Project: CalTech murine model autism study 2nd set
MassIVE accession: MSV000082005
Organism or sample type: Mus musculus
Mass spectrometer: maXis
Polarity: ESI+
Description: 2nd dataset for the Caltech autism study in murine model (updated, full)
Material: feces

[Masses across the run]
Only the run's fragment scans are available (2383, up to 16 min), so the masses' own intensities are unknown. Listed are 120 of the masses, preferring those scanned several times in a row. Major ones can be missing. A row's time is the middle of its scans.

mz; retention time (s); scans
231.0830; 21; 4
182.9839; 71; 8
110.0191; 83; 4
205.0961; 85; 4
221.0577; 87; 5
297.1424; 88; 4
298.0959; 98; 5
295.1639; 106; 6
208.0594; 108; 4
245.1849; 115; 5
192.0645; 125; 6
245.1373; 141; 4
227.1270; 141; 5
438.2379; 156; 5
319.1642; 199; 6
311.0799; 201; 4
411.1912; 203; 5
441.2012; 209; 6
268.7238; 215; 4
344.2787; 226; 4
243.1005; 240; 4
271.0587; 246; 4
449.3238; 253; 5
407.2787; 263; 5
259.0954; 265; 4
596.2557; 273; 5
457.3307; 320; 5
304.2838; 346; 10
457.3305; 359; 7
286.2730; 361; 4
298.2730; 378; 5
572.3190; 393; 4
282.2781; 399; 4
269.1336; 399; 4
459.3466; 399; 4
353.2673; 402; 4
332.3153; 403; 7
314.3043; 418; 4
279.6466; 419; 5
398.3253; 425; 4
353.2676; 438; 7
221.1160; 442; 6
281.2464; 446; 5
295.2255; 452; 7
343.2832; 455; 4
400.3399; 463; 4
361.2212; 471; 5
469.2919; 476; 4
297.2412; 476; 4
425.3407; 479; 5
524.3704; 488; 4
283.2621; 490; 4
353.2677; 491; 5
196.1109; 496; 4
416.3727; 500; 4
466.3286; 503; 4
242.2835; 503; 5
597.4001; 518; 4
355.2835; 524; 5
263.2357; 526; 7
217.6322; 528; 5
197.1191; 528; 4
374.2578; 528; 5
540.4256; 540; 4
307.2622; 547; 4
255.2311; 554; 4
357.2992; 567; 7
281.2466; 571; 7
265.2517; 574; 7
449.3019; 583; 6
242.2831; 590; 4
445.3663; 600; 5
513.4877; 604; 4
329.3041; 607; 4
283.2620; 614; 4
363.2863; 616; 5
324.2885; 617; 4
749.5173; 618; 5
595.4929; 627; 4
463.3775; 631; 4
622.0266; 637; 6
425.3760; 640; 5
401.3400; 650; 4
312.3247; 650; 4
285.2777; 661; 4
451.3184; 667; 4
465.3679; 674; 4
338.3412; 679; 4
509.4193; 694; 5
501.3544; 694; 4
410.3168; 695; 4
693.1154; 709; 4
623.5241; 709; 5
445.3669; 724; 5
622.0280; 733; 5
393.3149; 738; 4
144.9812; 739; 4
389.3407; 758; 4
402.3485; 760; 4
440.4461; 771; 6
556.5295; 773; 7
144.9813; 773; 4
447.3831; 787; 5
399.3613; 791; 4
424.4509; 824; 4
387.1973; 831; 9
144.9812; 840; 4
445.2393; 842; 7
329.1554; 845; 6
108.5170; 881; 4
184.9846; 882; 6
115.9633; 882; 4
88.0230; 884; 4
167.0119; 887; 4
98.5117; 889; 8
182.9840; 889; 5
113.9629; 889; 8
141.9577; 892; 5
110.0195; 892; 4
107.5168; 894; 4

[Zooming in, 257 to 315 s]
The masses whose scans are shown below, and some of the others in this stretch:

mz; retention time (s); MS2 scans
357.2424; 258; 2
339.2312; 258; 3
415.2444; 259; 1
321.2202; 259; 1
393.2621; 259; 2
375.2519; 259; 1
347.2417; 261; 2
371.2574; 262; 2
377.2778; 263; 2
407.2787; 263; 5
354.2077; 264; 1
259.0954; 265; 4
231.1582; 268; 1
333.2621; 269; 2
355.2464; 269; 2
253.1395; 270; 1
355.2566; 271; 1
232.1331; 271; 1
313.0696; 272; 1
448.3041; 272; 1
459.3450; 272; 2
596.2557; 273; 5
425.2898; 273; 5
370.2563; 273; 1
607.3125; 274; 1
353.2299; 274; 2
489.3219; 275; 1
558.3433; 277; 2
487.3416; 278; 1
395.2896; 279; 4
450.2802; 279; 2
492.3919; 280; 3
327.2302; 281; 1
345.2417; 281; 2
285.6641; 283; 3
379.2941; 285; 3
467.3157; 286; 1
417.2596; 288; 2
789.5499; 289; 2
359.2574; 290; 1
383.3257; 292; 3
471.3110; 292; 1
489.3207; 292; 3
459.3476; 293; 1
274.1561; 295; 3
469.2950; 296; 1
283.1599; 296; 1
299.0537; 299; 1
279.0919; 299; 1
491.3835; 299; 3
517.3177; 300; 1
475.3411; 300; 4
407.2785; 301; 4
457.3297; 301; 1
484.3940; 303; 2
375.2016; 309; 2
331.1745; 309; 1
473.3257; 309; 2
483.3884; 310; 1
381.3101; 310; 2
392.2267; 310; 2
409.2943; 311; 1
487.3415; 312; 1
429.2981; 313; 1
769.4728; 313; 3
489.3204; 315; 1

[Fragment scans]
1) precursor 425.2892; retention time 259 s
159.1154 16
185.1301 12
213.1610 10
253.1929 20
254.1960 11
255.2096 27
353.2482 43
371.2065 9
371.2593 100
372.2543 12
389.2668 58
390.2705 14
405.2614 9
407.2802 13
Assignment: Best ion formula, uncertain: C24H41O6+. This ion alone may not settle the call.

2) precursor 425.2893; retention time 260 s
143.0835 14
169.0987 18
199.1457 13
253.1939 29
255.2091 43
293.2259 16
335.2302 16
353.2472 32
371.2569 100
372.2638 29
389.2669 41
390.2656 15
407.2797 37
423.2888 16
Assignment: Ion C24H41O6+, likely [M+H]+ of C24H40O6; structure open.

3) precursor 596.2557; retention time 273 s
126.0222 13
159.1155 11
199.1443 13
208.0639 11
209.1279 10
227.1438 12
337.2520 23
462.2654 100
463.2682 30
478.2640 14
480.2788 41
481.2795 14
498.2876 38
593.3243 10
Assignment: [M+H]+ of C26H45NO10S2; a weak lead is 3-Sulfocholyltaurine, CC(CCC(=O)NCCS(=O)(=O)O)C1CCC2C3C(O)CC4CC(OS(=O)(=O)O)CCC4(C)C3CC(O)C12C or something close to it. Likely class: Steroids and steroid derivatives.
Chance of each structure for C26H45NO10S2 [M+H]+:
  3-Sulfocholyltaurine, CC(CCC(=O)NCCS(=O)(=O)O)C1CCC2C3C(O)CC4CC(OS(=O)(=O)O)CCC4(C)C3CC(O)C12C, p=0.29
  CC(CCC(=O)NCCS(=O)(=O)O)C1CCC2C3C(OS(=O)(=O)O)CC4CC(O)CCC4(C)C3CC(O)C12C, p=0.07
  CC(CCC(=O)NCCS(=O)(=O)O)C1CCC2C3C(OS(=O)(=O)O)C(O)C4CC(O)CCC4(C)C3CCC12C, p=0.03
  other, p=0.61
Annotated peaks:
  126.0222 = C2H8NO3S+
  159.1155 = C12H15+
  208.0639 = C7H14NO4S+
  227.1438 = C13H23OS+
  337.2520 = C24H33O+
  498.2876 = C26H44NO6S+ loss of H2O4S

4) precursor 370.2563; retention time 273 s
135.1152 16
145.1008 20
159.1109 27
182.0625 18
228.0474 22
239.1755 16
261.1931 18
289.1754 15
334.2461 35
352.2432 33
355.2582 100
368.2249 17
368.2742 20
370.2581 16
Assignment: Fragments with one fitting formula: 145.1008 C11H13+. No formula scored well. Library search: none.

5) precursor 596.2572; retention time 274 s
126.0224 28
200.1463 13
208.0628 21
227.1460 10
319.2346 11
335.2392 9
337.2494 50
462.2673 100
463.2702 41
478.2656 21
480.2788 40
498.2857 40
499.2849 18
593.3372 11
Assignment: [M+H]+ of C26H45NO10S2; a weak lead is 3-Sulfocholyltaurine, CC(CCC(=O)NCCS(=O)(=O)O)C1CCC2C3C(O)CC4CC(OS(=O)(=O)O)CCC4(C)C3CC(O)C12C or something close to it.
Chance of each structure for C26H45NO10S2 [M+H]+:
  3-Sulfocholyltaurine, CC(CCC(=O)NCCS(=O)(=O)O)C1CCC2C3C(O)CC4CC(OS(=O)(=O)O)CCC4(C)C3CC(O)C12C, p=0.29
  CC(CCC(=O)NCCS(=O)(=O)O)C1CCC2C3C(OS(=O)(=O)O)CC4CC(O)CCC4(C)C3CC(O)C12C, p=0.07
  CC(CCC(=O)NCCS(=O)(=O)O)C1CCC2C3C(OS(=O)(=O)O)C(O)C4CC(O)CCC4(C)C3CCC12C, p=0.03
  other, p=0.61
Annotated peaks:
  200.1463 = C11H22NS+
  208.0628 = C7H14NO4S+
  227.1460 = C13H23OS+
  337.2494 = C24H33O+
  478.2656 = C23H44NO5S2+
  498.2857 = C26H44NO6S+ loss of H2O4S
  499.2849 = C26H43O9+ loss of H3NOS2

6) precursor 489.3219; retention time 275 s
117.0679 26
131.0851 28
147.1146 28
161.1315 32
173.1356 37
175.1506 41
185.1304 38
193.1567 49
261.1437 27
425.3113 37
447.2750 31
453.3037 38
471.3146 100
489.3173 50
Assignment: Best ion formula, uncertain: C29H45O6+. A better scan would help confirm this.

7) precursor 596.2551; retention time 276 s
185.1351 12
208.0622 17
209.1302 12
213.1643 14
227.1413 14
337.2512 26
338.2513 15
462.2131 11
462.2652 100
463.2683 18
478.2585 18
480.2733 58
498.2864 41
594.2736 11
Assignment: [M+H]+ of C26H45NO10S2; a weak lead is 3-Sulfocholyltaurine, CC(CCC(=O)NCCS(=O)(=O)O)C1CCC2C3C(O)CC4CC(OS(=O)(=O)O)CCC4(C)C3CC(O)C12C or something close to it.
Chance of each structure for C26H45NO10S2 [M+H]+:
  3-Sulfocholyltaurine, CC(CCC(=O)NCCS(=O)(=O)O)C1CCC2C3C(O)CC4CC(OS(=O)(=O)O)CCC4(C)C3CC(O)C12C, p=0.29
  CC(CCC(=O)NCCS(=O)(=O)O)C1CCC2C3C(OS(=O)(=O)O)CC4CC(O)CCC4(C)C3CC(O)C12C, p=0.07
  CC(CCC(=O)NCCS(=O)(=O)O)C1CCC2C3C(OS(=O)(=O)O)C(O)C4CC(O)CCC4(C)C3CCC12C, p=0.03
  other, p=0.61
Annotated peaks:
  185.1351 = C11H21S+
  208.0622 = C7H14NO4S+
  209.1302 = C16H17+
  227.1413 = C16H19O+
  337.2512 = C24H33O+
  462.2652 = C22H40NO9+
  498.2864 = C26H44NO6S+ loss of H2O4S

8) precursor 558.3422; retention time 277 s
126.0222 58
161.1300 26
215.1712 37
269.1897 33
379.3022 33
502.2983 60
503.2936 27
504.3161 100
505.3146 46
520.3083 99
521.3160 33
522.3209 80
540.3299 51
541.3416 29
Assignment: Best ion formula, uncertain: C29H52NO7S+. A better scan would help confirm this.

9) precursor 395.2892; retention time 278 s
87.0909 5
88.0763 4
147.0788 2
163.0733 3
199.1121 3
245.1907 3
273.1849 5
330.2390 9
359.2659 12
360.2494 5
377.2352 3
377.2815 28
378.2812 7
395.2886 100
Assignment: Best ion formula, uncertain: C22H39N2O4+. A better scan would help confirm this.

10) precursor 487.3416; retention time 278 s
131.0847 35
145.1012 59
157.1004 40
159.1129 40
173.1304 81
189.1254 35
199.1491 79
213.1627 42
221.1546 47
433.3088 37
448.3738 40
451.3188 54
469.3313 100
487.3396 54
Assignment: The ion is C30H47O5+.

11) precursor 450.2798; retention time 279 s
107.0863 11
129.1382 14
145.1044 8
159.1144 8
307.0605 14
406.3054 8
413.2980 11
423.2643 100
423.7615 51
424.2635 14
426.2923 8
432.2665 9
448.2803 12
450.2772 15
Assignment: Fragments with one fitting formula: 129.1382 C7H17N2+. No formula scored well. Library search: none.

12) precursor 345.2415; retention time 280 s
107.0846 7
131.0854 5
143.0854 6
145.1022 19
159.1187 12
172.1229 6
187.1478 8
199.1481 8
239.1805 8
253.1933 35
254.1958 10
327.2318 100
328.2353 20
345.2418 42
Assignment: Ion C22H33O3+, likely [M+H-2H2O]+ of C22H36O5; structure open.
Chance of each structure for C22H36O5 [M+H-2H2O]+:
  Bisnorcholic acid, CC(C(=O)O)C1CCC2C3C(O)CC4CC(O)CCC4(C)C3CC(O)C12C, p=0.08
  Dinoravicholic acid, CC(C(=O)O)C1C(O)CC2C3C(O)CC4CC(O)CCC4(C)C3CCC21C, p=0.07
  other, p=0.85
Annotated peaks:
  107.0846 = C8H11+
  131.0854 = C10H11+
  143.0854 = C11H11+
  187.1478 = C14H19+
  199.1481 = C15H19+
  253.1933 = C19H25+ loss of C3H8O3
  327.2318 = C22H31O2+ loss of H2O
  345.2418 = precursor

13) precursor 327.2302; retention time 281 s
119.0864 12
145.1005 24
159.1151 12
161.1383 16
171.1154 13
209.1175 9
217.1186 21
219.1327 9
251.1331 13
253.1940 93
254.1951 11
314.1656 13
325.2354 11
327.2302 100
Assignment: The ion is C22H31O2+.
Chance of each structure:
  Testosterone propionate, CCC(=O)OC1CCC2C3CCC4=CC(=O)CCC4(C)C3CCC12C as [M+H-H2O]+, p=0.25
  CC=CC12CCC(OC)=CC1=CCC1C3CCC(=O)C3(C)CCC12 as [M+H]+, p=0.08
  other, p=0.67
Annotated peaks:
  145.1005 = C11H13+
  159.1151 = C12H15+
  171.1154 = C13H15+
  253.1940 = C19H25+ loss of C3H6O2
  327.2302 = precursor

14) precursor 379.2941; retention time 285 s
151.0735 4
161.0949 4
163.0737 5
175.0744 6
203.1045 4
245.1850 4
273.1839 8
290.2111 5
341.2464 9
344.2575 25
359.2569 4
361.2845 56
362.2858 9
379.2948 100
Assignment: Best ion formula, uncertain: C22H39N2O3+.
Annotated peaks:
  161.0949 = C11H13O+
  163.0737 = C10H11O2+
  175.0744 = C11H11O2+
  203.1045 = C13H15O2+
  245.1850 = C12H25N2O3+
  290.2111 = C18H28NO2+ loss of C4H11NO
  344.2575 = C22H34NO2+ loss of H2O + NH3
  361.2845 = C22H37N2O2+ loss of H2O
  379.2948 = precursor

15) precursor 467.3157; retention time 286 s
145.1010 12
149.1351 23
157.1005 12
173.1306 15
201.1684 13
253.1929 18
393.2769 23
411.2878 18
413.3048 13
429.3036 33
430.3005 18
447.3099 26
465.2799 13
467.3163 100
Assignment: Best ion formula, uncertain: C30H43O4+. A better scan would help confirm this.

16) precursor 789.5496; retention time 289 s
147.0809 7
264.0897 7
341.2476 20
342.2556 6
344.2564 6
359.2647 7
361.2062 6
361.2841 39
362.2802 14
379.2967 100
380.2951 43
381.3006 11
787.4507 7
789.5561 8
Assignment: Best ion formula, uncertain: C46H77O10+. A better scan would help confirm this.
Chance of each structure for C23H38O5 [2M+H]+:
  Norcholic acid, CC(CC(=O)O)C1CCC2C3C(O)CC4CC(O)CCC4(C)C3CC(O)C12C, p=0.27
  Noravicholic acid, CC(CC(=O)O)C1C(O)CC2C3C(O)CC4CC(O)CCC4(C)C3CCC21C, p=0.07
  other, p=0.66
Annotated peaks:
  341.2476 = C23H33O2+
  362.2802 = C23H38O3+•
  379.2967 = C27H39O+
  789.5561 = precursor

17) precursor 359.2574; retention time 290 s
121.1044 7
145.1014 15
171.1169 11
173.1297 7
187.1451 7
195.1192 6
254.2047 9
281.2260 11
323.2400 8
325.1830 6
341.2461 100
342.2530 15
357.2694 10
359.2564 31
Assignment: The ion is C23H35O3+.
Annotated peaks:
  145.1014 = C11H13+
  171.1169 = C13H15+
  281.2260 = C21H29+ loss of C2H6O3
  341.2461 = C23H33O2+ loss of H2O
  342.2530 = C23H34O2+•
  359.2564 = precursor

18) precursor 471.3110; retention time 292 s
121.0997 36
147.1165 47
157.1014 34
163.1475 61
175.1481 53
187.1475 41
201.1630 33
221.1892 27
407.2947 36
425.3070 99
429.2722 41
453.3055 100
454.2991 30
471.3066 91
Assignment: Best ion formula, uncertain: C29H43O5+.

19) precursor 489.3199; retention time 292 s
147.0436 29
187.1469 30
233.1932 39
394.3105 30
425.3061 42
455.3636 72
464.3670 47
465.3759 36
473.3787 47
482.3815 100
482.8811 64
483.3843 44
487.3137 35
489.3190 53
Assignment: Best ion formula, uncertain: C29H45O6+. Some main peaks are unassigned, so the spectrum may be mixed.

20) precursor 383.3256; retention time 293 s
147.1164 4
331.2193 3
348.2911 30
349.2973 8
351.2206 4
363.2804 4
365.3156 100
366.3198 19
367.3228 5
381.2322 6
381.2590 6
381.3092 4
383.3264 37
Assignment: Best ion formula, uncertain: C22H43N2O3+. A better scan would help confirm this.
Annotated peaks:
  365.3156 = C22H41N2O2+ loss of H2O
  383.3264 = precursor

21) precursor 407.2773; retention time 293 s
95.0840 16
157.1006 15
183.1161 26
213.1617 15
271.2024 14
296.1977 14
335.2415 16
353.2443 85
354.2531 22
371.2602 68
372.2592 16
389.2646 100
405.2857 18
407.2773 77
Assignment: Ion C24H39O5+, likely [M+H]+ of C24H38O5; structure open.
Annotated peaks:
  95.0840 = C7H11+
  157.1006 = C12H13+
  183.1161 = C14H15+
  213.1617 = C16H21+
  296.1977 = C17H28O4+•
  353.2443 = C24H33O2+ loss of 3 H2O
  354.2531 = C24H34O2+•
  389.2646 = C24H37O4+ loss of H2O
  407.2773 = precursor

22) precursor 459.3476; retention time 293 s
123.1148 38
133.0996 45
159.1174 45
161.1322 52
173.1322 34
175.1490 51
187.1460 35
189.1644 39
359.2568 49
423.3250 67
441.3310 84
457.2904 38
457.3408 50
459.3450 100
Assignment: The ion is C29H47O4+. A better scan would help confirm this.

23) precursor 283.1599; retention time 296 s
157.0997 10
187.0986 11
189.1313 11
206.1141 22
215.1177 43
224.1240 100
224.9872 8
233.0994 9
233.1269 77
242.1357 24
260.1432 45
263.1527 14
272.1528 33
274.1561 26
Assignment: Precursor loses HF to 263.1527. No formula scored well. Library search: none.

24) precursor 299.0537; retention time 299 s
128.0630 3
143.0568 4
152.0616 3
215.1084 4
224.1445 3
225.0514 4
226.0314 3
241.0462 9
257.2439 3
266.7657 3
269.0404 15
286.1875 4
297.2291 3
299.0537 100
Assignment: Best ion formula, uncertain: C16H11O6+. A better scan would help confirm this.

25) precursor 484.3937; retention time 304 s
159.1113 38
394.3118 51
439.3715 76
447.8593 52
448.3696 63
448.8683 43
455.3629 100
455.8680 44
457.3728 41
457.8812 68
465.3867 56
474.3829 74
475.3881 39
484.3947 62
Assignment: Precursor loses 2 H2O to 448.3696, CH3NO to 439.3715. No formula scored well. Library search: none.

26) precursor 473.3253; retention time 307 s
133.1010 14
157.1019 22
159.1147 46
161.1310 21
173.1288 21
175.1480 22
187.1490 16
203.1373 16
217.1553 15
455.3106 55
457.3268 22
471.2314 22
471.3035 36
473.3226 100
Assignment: The ion is C29H45O5+. A better scan would help confirm this.

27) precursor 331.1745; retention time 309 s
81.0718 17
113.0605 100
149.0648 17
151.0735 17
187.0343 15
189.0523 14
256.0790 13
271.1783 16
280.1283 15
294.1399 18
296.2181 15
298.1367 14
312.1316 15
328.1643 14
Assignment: Best ion formula, uncertain: C16H27O7+. Some main peaks are unassigned, so the spectrum may be mixed.

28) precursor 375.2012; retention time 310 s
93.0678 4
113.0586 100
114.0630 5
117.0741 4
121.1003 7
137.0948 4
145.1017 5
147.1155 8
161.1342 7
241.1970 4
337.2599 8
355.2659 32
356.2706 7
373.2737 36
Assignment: Fragments with one fitting formula: 147.1155 C11H15+, 121.1003 C9H13+. No formula scored well. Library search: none.

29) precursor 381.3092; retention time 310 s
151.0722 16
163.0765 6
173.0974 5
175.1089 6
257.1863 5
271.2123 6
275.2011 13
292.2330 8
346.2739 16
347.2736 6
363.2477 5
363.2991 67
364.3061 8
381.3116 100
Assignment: Best ion formula, uncertain: C22H41N2O3+.
Annotated peaks:
  257.1863 = C13H25N2O3+
  346.2739 = C22H36NO2+ loss of H2O + NH3
  363.2991 = C22H39N2O2+ loss of H2O
  364.3061 = C22H40N2O2+•
  381.3116 = precursor

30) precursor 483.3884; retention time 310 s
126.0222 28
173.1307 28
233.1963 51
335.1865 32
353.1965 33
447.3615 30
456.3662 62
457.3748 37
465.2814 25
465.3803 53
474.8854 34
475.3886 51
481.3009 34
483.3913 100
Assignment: No formula scored well. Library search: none.

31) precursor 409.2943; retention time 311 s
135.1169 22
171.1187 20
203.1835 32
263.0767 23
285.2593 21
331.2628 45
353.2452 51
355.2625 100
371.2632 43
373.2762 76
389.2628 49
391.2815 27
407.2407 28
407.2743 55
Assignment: Ion C24H41O5+, likely [M+H]+ of C24H40O5; structure open.

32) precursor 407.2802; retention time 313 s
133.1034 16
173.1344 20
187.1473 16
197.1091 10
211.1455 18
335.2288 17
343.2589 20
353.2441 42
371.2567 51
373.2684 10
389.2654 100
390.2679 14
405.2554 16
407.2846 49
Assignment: Best ion formula, uncertain: C24H39O5+.
Annotated peaks:
  187.1473 = C14H19+
  353.2441 = C24H33O2+ loss of 3 H2O
  371.2567 = C24H35O3+ loss of 2 H2O
  389.2654 = C24H37O4+ loss of H2O

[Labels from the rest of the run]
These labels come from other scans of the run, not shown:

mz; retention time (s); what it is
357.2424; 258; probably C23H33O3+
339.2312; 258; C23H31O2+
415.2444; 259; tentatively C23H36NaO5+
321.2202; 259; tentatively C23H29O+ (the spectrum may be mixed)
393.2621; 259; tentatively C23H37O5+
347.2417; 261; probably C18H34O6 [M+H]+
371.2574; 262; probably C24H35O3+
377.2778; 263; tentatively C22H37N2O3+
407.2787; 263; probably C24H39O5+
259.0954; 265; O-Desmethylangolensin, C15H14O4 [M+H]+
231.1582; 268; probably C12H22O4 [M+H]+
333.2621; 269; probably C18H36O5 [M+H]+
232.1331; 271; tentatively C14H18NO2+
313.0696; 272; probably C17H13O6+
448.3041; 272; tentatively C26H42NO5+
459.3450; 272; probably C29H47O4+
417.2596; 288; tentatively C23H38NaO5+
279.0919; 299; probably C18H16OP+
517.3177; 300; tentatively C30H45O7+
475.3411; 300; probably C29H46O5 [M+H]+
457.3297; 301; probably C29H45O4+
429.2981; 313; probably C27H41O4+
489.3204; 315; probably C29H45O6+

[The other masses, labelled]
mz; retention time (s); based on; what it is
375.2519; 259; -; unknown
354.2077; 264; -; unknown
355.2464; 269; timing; probably [M+Na]+ of the molecule that gives 333.2621 (C18H36O5)
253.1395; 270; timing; probably [M+Na]+ of the molecule that gives 231.1582 (C12H22O4)
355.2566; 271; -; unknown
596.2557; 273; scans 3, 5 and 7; tentatively 3-Sulfocholyltaurine or an isomer, C26H45NO10S2 [M+H]+
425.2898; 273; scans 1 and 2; probably C24H40O6 [M+H]+
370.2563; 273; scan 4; unknown
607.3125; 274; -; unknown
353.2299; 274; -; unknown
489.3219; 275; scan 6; tentatively C29H45O6+
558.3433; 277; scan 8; tentatively C29H52NO7S+
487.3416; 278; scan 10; probably C30H47O5+
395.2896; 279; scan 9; tentatively C22H39N2O4+
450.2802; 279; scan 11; unknown
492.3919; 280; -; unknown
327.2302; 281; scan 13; C22H31O2+
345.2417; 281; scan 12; probably C22H36O5 [M+H-2H2O]+
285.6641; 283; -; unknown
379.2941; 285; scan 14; tentatively C22H39N2O3+
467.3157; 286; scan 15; tentatively C30H43O4+
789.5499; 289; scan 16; tentatively C46H77O10+
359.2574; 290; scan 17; C23H35O3+
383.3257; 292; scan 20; tentatively C22H43N2O3+
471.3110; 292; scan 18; tentatively C29H43O5+
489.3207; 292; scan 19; tentatively C29H45O6+ (the spectrum may be mixed)
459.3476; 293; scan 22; probably C29H47O4+
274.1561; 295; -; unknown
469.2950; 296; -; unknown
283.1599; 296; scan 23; unknown
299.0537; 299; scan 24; tentatively C16H11O6+
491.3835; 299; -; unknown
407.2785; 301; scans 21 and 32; probably C24H38O5 [M+H]+
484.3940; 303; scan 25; unknown
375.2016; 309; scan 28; unknown
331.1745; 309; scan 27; tentatively C16H27O7+ (the spectrum may be mixed)
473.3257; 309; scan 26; probably C29H45O5+
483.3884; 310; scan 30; unknown
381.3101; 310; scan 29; tentatively C22H41N2O3+
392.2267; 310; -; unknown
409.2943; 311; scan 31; probably C24H40O5 [M+H]+
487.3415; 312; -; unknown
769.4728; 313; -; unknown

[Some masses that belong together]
- At 268 s, 2 masses probably come from one molecule, C12H22O4: 231.1582 [M+H]+ and 253.1395 [M+Na]+.
- At 269 s, 2 masses probably come from one molecule, C18H36O5: 333.2621 [M+H]+ and 355.2464 [M+Na]+.